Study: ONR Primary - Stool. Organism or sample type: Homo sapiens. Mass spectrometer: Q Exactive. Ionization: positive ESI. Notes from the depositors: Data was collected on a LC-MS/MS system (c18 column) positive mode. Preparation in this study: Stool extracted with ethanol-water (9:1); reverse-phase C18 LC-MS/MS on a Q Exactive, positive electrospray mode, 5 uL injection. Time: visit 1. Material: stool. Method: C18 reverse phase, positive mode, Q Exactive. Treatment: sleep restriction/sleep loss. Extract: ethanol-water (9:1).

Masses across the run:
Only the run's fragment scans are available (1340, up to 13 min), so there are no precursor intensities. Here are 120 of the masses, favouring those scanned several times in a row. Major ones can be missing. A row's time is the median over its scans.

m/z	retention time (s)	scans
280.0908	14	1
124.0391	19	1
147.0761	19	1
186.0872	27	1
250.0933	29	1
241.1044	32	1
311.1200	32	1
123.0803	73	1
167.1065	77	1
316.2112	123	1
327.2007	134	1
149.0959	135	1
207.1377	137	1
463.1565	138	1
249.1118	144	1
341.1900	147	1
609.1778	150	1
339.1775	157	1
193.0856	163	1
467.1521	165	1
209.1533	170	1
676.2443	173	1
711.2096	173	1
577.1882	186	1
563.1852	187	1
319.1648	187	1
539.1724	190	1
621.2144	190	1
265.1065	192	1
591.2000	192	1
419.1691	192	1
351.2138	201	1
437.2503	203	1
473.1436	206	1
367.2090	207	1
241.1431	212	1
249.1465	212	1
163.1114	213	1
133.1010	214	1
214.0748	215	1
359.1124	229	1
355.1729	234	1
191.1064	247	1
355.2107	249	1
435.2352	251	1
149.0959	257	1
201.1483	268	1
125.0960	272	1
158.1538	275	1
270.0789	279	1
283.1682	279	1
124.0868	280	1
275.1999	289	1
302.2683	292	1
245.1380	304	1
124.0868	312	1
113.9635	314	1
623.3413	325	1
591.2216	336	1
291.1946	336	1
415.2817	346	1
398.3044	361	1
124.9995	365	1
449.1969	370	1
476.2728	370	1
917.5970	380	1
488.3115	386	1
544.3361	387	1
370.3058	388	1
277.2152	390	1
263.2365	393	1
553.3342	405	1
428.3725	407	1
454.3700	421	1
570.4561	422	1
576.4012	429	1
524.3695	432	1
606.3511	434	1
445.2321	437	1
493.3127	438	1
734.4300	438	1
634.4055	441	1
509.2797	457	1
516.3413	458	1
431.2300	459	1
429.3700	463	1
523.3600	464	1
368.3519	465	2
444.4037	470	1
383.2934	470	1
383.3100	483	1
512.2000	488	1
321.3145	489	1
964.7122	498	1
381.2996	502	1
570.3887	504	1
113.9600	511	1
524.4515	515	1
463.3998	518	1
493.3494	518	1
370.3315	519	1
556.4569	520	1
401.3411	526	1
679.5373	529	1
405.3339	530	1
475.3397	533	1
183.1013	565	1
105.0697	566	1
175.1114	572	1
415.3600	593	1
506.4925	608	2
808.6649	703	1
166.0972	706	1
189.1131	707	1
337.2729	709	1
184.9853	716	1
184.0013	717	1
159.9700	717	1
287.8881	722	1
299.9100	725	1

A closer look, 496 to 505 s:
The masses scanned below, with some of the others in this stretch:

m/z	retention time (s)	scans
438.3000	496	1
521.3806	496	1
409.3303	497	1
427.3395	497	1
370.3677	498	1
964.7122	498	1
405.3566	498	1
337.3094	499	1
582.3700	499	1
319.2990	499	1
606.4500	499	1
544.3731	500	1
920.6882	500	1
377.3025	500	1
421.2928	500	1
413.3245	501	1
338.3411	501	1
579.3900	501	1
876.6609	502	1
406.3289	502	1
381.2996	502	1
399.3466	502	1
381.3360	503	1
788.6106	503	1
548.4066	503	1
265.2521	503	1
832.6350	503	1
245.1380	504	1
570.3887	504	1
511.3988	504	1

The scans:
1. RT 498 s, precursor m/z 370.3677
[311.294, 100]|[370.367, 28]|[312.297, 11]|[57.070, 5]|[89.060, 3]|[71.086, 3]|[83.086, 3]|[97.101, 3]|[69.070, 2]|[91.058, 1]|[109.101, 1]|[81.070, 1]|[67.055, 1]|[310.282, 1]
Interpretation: [M]+ of C23H48NO2; probably Choline stearate, CCCCCCCCCCCCCCCCCC(=O)OCC[N+](C)(C)C or a near isomer. Estimated probability 0.79. Class: Organonitrogen compounds.
Peak formulas, by exact mass:
- 57.070: C4H9+
- 311.294: C20H39O2+ loss of C3H9N
- 370.367: C23H48NO2+ (precursor)

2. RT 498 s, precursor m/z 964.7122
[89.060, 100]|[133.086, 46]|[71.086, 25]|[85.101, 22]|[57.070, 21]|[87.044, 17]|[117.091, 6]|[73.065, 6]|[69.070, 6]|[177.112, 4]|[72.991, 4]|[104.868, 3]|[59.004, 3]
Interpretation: C48H102NO17+; most likely C48H98O17 as [M+NH4]+. No structure assigned. Estimated probability 0.93.
Peak formulas, by exact mass:
- 57.070: C4H9+
- 69.070: C5H9+
- 71.086: C5H11+
- 73.065: C4H9O+
- 85.101: C6H13+
- 87.044: C4H7O2+
- 89.060: C4H9O2+
- 117.091: C6H13O2+
- 133.086: C6H13O3+
- 177.112: C8H17O4+

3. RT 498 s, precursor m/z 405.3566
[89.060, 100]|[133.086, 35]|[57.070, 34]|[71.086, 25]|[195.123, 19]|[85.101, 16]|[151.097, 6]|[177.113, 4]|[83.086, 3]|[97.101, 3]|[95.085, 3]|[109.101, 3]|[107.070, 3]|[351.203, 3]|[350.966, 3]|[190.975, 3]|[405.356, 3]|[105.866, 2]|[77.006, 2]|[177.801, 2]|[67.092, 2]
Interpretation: C23H49O5+; most likely C23H48O5 as [M+H]+. No structure assigned. Estimated probability 0.98.
Peak formulas, by exact mass:
- 57.070: C4H9+
- 71.086: C5H11+
- 85.101: C6H13+
- 151.097: C6H15O4+
- 195.123: C8H19O5+
- 405.356: C23H49O5+ (precursor)

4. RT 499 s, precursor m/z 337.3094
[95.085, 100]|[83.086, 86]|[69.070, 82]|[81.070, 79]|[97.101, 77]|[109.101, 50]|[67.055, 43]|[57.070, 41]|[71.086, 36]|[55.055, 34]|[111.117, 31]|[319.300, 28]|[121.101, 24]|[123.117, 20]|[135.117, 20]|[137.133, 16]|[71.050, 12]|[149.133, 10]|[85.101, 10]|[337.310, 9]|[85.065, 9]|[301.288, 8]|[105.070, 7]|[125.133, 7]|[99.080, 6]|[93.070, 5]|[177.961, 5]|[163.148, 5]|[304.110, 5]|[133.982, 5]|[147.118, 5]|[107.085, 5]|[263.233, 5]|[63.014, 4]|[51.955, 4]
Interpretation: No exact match. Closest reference: FA 22:1 ([M+H]+ 339.3258), shifted by -2.0157 (-H2). (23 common, 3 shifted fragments) So [M+H]+ of C22H40O2. Likely change: two fewer hydrogens (one more ring or double bond).
Peak formulas, by exact mass:
- 55.055: C4H7+
- 57.070: C4H9+
- 67.055: C5H7+
- 69.070: C5H9+
- 71.050: C4H7O+
- 71.086: C5H11+
- 81.070: C6H9+
- 83.086: C6H11+
- 85.065: C5H9O+
- 85.101: C6H13+
- 93.070: C7H9+
- 95.085: C7H11+
- 97.101: C7H13+
- 99.080: C6H11O+
- 105.070: C8H9+
- 107.085: C8H11+
- 109.101: C8H13+
- 111.117: C8H15+
- 121.101: C9H13+
- 123.117: C9H15+
- 125.133: C9H17+
- 135.117: C10H15+
- 137.133: C10H17+
- 149.133: C11H17+ loss of C11H24O2
- 163.148: C12H19+ loss of C10H22O2
- 301.288: C22H37+ loss of 2 H2O
- 319.300: C22H39O+ loss of H2O
- 337.310: C22H41O2+ (precursor)

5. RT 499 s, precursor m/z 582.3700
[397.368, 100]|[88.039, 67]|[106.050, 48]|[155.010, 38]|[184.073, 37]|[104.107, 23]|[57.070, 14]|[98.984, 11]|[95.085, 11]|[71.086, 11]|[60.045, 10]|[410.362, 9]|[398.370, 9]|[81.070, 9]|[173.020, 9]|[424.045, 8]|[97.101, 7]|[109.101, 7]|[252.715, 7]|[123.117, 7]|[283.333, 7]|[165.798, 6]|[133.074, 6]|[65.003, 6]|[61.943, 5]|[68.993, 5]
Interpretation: Small ions: 123.117 C9H15+, 109.101 C8H13+, 106.050 C3H8NO3+, 104.107 C5H14NO+, 97.101 C7H13+, 95.085 C7H11+, 88.039 C3H6NO2+, 81.070 C6H9+, 71.086 C5H11+, 60.045 C2H6NO+, 57.070 C4H9+. Often a marker: 104.107 (choline); isomers are possible.

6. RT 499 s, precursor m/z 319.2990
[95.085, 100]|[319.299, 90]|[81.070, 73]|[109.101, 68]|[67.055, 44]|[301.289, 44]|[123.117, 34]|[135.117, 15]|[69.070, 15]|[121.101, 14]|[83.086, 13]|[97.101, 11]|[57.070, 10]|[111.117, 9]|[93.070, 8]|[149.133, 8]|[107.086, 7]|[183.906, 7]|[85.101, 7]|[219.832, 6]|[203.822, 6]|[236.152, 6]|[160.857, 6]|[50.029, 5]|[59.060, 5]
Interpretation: Elutes with scan 4, and the two masses fit one molecule, C22H40O2, as [M+H]+ there and [M+H-H2O]+ here. So this ion is probably C22H39O+.
Peak formulas, by exact mass:
- 57.070: C4H9+
- 67.055: C5H7+
- 69.070: C5H9+
- 81.070: C6H9+
- 83.086: C6H11+
- 85.101: C6H13+
- 93.070: C7H9+
- 95.085: C7H11+
- 97.101: C7H13+
- 107.086: C8H11+
- 109.101: C8H13+
- 111.117: C8H15+
- 121.101: C9H13+ loss of C13H26O
- 123.117: C9H15+ loss of C13H24O
- 135.117: C10H15+ loss of C12H24O
- 149.133: C11H17+ loss of C11H22O
- 301.289: C22H37+ loss of H2O
- 319.299: C22H39O+ (precursor)

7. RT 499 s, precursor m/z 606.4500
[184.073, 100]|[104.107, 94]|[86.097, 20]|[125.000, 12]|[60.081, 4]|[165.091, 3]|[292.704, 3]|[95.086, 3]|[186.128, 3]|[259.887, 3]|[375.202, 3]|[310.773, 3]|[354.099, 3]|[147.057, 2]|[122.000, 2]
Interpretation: Lipid: LPC 24:1 (C32H64NO7P, [M+H]+).
Peak formulas, by exact mass:
- 86.097: C5H12N+
- 104.107: C5H14NO+
- 125.000: C2H6O4P+
- 184.073: C5H15NO4P+

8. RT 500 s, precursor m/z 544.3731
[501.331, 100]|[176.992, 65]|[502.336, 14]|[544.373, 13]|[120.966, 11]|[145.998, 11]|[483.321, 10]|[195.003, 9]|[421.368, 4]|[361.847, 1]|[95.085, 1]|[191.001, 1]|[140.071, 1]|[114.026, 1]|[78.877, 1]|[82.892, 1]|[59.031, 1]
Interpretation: Tentatively the lipid LPE O-22:1 (C27H56NO6P, [M+Na]+). Estimated probability 0.59.
Peak formulas, by exact mass:
- 145.998: C2H6NNaO3P+
- 176.992: C3H7NaO5P+
- 195.003: C3H9NaO6P+
- 483.321: C25H49NaO5P+ loss of C2H7NO
- 501.331: C25H51NaO6P+ loss of C2H5N
- 544.373: C27H56NNaO6P+ (precursor)

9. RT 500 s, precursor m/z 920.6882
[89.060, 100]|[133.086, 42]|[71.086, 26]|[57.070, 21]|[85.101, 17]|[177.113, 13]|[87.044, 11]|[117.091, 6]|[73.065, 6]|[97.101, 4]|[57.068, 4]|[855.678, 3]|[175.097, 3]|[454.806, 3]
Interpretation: [M+NH4]+ of C46H94O16; probably CCCCCCCCCCCCCCCCOCCOCCOCCOCCOCCOCCOCCOCCOCCOCCOCCOCCOCCOCCOCCO or a near isomer. Estimated probability 0.72.
Peak formulas, by exact mass:
- 57.070: C4H9+
- 71.086: C5H11+
- 73.065: C4H9O+
- 85.101: C6H13+
- 87.044: C4H7O2+
- 89.060: C4H9O2+
- 97.101: C7H13+
- 117.091: C6H13O2+
- 133.086: C6H13O3+
- 177.113: C8H17O4+

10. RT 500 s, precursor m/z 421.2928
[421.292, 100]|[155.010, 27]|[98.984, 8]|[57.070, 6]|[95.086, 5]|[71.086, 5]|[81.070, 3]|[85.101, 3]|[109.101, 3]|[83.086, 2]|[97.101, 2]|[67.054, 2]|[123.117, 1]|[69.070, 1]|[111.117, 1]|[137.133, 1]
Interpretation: Best ion formula, uncertain: C23H42NaO5+. Another ion of the same compound would help confirm this. Estimated probability 0.62.
Peak formulas, by exact mass:
- 57.070: C4H9+
- 67.054: C5H7+
- 69.070: C5H9+
- 71.086: C5H11+
- 81.070: C6H9+
- 83.086: C6H11+
- 85.101: C6H13+
- 95.086: C7H11+
- 97.101: C7H13+
- 109.101: C8H13+
- 123.117: C9H15+
- 421.292: C23H42NaO5+ (precursor)

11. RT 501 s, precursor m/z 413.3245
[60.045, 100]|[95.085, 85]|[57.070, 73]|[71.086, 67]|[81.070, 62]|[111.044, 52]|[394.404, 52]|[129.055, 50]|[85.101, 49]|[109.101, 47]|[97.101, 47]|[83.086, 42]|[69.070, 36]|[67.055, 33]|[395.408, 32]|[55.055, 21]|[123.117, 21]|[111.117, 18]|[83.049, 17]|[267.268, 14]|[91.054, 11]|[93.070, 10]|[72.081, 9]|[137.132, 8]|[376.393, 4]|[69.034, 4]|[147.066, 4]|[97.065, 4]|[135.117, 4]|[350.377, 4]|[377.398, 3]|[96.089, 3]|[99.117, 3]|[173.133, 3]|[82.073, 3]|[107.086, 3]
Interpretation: Mass differences fit C6H10O4 to 267.268. Small ions: 137.132 C10H17+, 129.055 C6H9O3+, 123.117 C9H15+, 111.117 C8H15+, 111.044 C6H7O2+, 109.101 C8H13+, 97.101 C7H13+, 95.085 C7H11+, 93.070 C7H9+, 91.054 C7H7+, 85.101 C6H13+, 83.086 C6H11+, 83.049 C5H7O+, 81.070 C6H9+, 72.081 C4H10N+, 71.086 C5H11+, 69.070 C5H9+, 67.055 C5H7+, 60.045 C2H6NO+, 57.070 C4H9+, 55.055 C4H7+.

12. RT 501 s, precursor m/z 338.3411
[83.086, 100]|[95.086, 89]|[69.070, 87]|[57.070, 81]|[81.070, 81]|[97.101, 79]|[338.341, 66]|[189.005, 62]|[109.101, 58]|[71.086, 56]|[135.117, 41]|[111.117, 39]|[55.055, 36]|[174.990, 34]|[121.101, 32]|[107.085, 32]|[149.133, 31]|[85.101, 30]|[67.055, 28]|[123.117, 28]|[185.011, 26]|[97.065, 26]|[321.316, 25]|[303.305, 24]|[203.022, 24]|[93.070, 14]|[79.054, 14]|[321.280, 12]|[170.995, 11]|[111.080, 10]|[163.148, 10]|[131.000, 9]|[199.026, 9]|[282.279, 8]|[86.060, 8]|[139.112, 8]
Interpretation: C22H43NO, [M+H]+: FA 22:1 amide or an isomer (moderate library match).
Peak formulas, by exact mass:
- 55.055: C4H7+
- 57.070: C4H9+
- 67.055: C5H7+
- 69.070: C5H9+
- 71.086: C5H11+
- 81.070: C6H9+
- 83.086: C6H11+
- 85.101: C6H13+
- 86.060: C4H8NO+
- 93.070: C7H9+
- 95.086: C7H11+
- 97.065: C6H9O+
- 97.101: C7H13+
- 107.085: C8H11+
- 109.101: C8H13+
- 111.080: C7H11O+
- 111.117: C8H15+
- 121.101: C9H13+
- 123.117: C9H15+
- 135.117: C10H15+
- 139.112: C9H15O+ loss of C13H29N
- 149.133: C11H17+
- 163.148: C12H19+
- 338.341: C22H44NO+ (precursor)

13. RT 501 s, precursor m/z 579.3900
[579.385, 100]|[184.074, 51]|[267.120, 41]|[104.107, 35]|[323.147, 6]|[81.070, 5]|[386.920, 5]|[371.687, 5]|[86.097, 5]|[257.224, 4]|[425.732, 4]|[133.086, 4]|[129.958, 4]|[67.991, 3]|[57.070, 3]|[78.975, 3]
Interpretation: Small ions: 133.086 C6H13O3+, 104.107 C5H14NO+, 86.097 C5H12N+, 81.070 C6H9+, 57.070 C4H9+. Often a marker: 104.107 (choline); isomers are possible.

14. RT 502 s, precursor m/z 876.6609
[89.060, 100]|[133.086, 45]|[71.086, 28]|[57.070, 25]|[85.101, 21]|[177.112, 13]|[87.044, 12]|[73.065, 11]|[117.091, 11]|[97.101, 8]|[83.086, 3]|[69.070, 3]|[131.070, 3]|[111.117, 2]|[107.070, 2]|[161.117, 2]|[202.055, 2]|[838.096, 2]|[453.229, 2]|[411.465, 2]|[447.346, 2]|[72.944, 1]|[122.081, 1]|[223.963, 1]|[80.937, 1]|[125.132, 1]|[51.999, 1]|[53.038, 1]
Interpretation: Tentatively CCCCCCCCCCCCCCCCOCCOCCOCCOCCOCCOCCOCCOCCOCCOCCOCCOCCOCCOCCO or a related isomer (C44H90O15, [M+NH4]+). Estimated probability 0.60. Class: Organooxygen compounds.
Peak formulas, by exact mass:
- 57.070: C4H9+
- 71.086: C5H11+
- 73.065: C4H9O+
- 85.101: C6H13+
- 87.044: C4H7O2+
- 89.060: C4H9O2+
- 97.101: C7H13+
- 117.091: C6H13O2+
- 133.086: C6H13O3+
- 177.112: C8H17O4+

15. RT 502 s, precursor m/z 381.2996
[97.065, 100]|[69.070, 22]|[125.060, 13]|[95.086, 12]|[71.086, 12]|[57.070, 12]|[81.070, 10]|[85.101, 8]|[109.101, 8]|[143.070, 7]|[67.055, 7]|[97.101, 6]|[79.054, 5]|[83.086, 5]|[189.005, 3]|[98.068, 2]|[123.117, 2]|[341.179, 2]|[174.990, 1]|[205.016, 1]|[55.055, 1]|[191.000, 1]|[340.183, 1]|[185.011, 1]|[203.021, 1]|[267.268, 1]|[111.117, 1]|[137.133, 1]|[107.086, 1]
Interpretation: Composition C23H41O4+; not identified further. Estimated probability 0.99.
Peak formulas, by exact mass:
- 57.070: C4H9+
- 67.055: C5H7+
- 69.070: C5H9+
- 71.086: C5H11+
- 79.054: C6H7+
- 81.070: C6H9+
- 83.086: C6H11+
- 85.101: C6H13+
- 95.086: C7H11+
- 97.065: C6H9O+
- 97.101: C7H13+
- 109.101: C8H13+
- 125.060: C7H9O2+
- 143.070: C7H11O3+

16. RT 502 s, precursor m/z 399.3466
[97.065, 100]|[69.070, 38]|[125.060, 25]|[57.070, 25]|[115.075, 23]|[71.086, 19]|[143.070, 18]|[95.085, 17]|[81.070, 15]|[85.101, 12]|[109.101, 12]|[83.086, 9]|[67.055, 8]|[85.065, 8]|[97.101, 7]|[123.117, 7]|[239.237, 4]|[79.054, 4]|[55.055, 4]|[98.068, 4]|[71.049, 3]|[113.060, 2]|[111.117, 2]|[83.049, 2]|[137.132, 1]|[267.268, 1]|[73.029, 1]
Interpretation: C24H47O4+; most likely C24H46O4 as [M+H]+. No structure assigned. Estimated probability 0.85.
Peak formulas, by exact mass:
- 57.070: C4H9+
- 67.055: C5H7+
- 69.070: C5H9+
- 71.086: C5H11+
- 81.070: C6H9+
- 83.086: C6H11+
- 85.065: C5H9O+
- 85.101: C6H13+
- 95.085: C7H11+
- 97.065: C6H9O+
- 97.101: C7H13+
- 109.101: C8H13+
- 115.075: C6H11O2+
- 123.117: C9H15+
- 125.060: C7H9O2+
- 143.070: C7H11O3+
- 239.237: C16H31O+ loss of C8H16O3

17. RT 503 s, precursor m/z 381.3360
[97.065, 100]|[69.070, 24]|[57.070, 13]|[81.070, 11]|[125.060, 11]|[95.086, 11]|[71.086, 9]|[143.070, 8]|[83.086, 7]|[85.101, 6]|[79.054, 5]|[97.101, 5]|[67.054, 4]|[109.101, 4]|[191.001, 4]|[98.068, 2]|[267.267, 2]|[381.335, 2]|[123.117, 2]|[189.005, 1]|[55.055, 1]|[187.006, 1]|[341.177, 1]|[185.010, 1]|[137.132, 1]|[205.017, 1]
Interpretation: Composition C24H45O3+; not identified further. Estimated probability 0.99. Class: Fatty Acyls.
Peak formulas, by exact mass:
- 57.070: C4H9+
- 67.054: C5H7+
- 69.070: C5H9+
- 71.086: C5H11+
- 79.054: C6H7+
- 81.070: C6H9+
- 83.086: C6H11+
- 85.101: C6H13+
- 95.086: C7H11+
- 97.065: C6H9O+
- 97.101: C7H13+
- 109.101: C8H13+
- 125.060: C7H9O2+
- 143.070: C7H11O3+
- 381.335: C24H45O3+ (precursor)

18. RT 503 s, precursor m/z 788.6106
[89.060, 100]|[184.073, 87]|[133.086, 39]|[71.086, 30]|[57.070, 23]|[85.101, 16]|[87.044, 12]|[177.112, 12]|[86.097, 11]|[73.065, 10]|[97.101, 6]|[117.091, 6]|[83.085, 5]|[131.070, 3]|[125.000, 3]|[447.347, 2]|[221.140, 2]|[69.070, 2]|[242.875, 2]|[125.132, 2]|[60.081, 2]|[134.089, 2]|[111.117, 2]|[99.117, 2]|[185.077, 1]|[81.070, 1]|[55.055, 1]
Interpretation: Small ions: 133.086 C6H13O3+, 117.091 C6H13O2+, 97.101 C7H13+, 89.060 C4H9O2+, 87.044 C4H7O2+, 86.097 C5H12N+, 85.101 C6H13+, 83.085 C6H11+, 73.065 C4H9O+, 71.086 C5H11+, 57.070 C4H9+. Often a marker: 133.086 (polyethylene glycol unit), 89.060 (polyethylene glycol unit); isomers are possible.

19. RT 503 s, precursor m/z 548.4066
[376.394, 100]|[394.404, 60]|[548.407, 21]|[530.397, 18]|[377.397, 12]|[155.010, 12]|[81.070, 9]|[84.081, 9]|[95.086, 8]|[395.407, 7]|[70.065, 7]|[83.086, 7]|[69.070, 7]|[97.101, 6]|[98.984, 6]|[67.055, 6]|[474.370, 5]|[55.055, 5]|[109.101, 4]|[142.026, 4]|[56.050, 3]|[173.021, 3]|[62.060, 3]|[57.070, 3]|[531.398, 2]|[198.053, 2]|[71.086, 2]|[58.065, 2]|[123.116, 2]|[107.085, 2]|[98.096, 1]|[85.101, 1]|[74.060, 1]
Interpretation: Tentatively the lipid LPE O-24:2 (C29H58NO6P, [M+H]+). Another ion of the same compound would help confirm this. Estimated probability 0.64.
Peak formulas, by exact mass:
- 55.055: C4H7+
- 67.055: C5H7+
- 69.070: C5H9+
- 70.065: C4H8N+
- 81.070: C6H9+
- 83.086: C6H11+
- 84.081: C5H10N+
- 95.086: C7H11+
- 97.101: C7H13+
- 98.984: H4O4P+
- 109.101: C8H13+
- 155.010: C3H8O5P+
- 376.394: C26H50N+ loss of C3H9O6P
- 394.404: C26H52NO+ loss of C3H7O5P
- 474.370: C26H53NO4P+ loss of C3H6O2
- 530.397: C29H57NO5P+ loss of H2O
- 548.407: C29H59NO6P+ (precursor)

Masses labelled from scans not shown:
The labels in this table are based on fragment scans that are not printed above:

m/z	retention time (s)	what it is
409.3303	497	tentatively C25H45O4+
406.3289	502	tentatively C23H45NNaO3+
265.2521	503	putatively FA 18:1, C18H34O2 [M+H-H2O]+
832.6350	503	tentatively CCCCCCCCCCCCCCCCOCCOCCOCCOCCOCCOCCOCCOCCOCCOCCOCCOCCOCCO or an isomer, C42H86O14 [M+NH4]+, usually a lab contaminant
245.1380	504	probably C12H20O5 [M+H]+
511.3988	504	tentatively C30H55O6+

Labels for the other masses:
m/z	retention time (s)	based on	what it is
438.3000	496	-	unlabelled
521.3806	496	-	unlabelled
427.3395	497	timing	probably [M+Na]+ of the molecule that gives 405.3566 (C23H48O5)
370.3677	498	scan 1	likely Choline stearate or an isomer, C23H48NO2 [M]+
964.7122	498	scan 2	probably C48H98O17 [M+NH4]+, in a PEG-type series, so probably a contaminant
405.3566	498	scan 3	probably C23H48O5 [M+H]+
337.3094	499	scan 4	probably C22H40O2 [M+H]+
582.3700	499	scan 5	unlabelled
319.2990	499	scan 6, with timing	probably [M+H-H2O]+ of the molecule that gives 337.3094 (C22H40O2)
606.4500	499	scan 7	LPC 24:1, C32H64NO7P [M+H]+
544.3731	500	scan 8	tentatively LPE O-22:1, C27H56NO6P [M+Na]+
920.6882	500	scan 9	likely CCCCCCCCCCCCCCCCOCCOCCOCCOCCOCCOCCOCCOCCOCCOCCOCCOCCOCCOCCOCCO or an isomer, C46H94O16 [M+NH4]+, usually a lab contaminant
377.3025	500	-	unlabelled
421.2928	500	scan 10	tentatively C23H42NaO5+
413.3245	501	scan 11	unlabelled
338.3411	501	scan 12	tentatively FA 22:1 amide or an isomer, C22H43NO [M+H]+, usually a lab contaminant
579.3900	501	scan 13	unlabelled
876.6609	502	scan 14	tentatively CCCCCCCCCCCCCCCCOCCOCCOCCOCCOCCOCCOCCOCCOCCOCCOCCOCCOCCOCCO or an isomer, C44H90O15 [M+NH4]+, usually a lab contaminant
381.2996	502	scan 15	C23H41O4+
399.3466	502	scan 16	probably C24H46O4 [M+H]+
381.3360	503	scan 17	C24H45O3+
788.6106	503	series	likely an ethoxylated polymer, in a series 44.026 Da apart in neutral mass
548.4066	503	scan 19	tentatively LPE O-24:2, C29H58NO6P [M+H]+
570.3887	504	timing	probably [M+Na]+ of the molecule that gives 548.4066 (tentatively LPE O-24:2)

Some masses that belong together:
- At 498 s, 2 masses probably come from one molecule, C23H48O5: 405.3566 [M+H]+ and 427.3395 [M+Na]+.
- At 499 s, 2 masses probably come from one molecule, C22H40O2: 337.3094 [M+H]+ and 319.2990 [M+H-H2O]+.
- At 503 s, 2 masses probably come from one molecule, tentatively LPE O-24:2 (C29H58NO6P): 548.4066 [M+H]+ and 570.3887 [M+Na]+.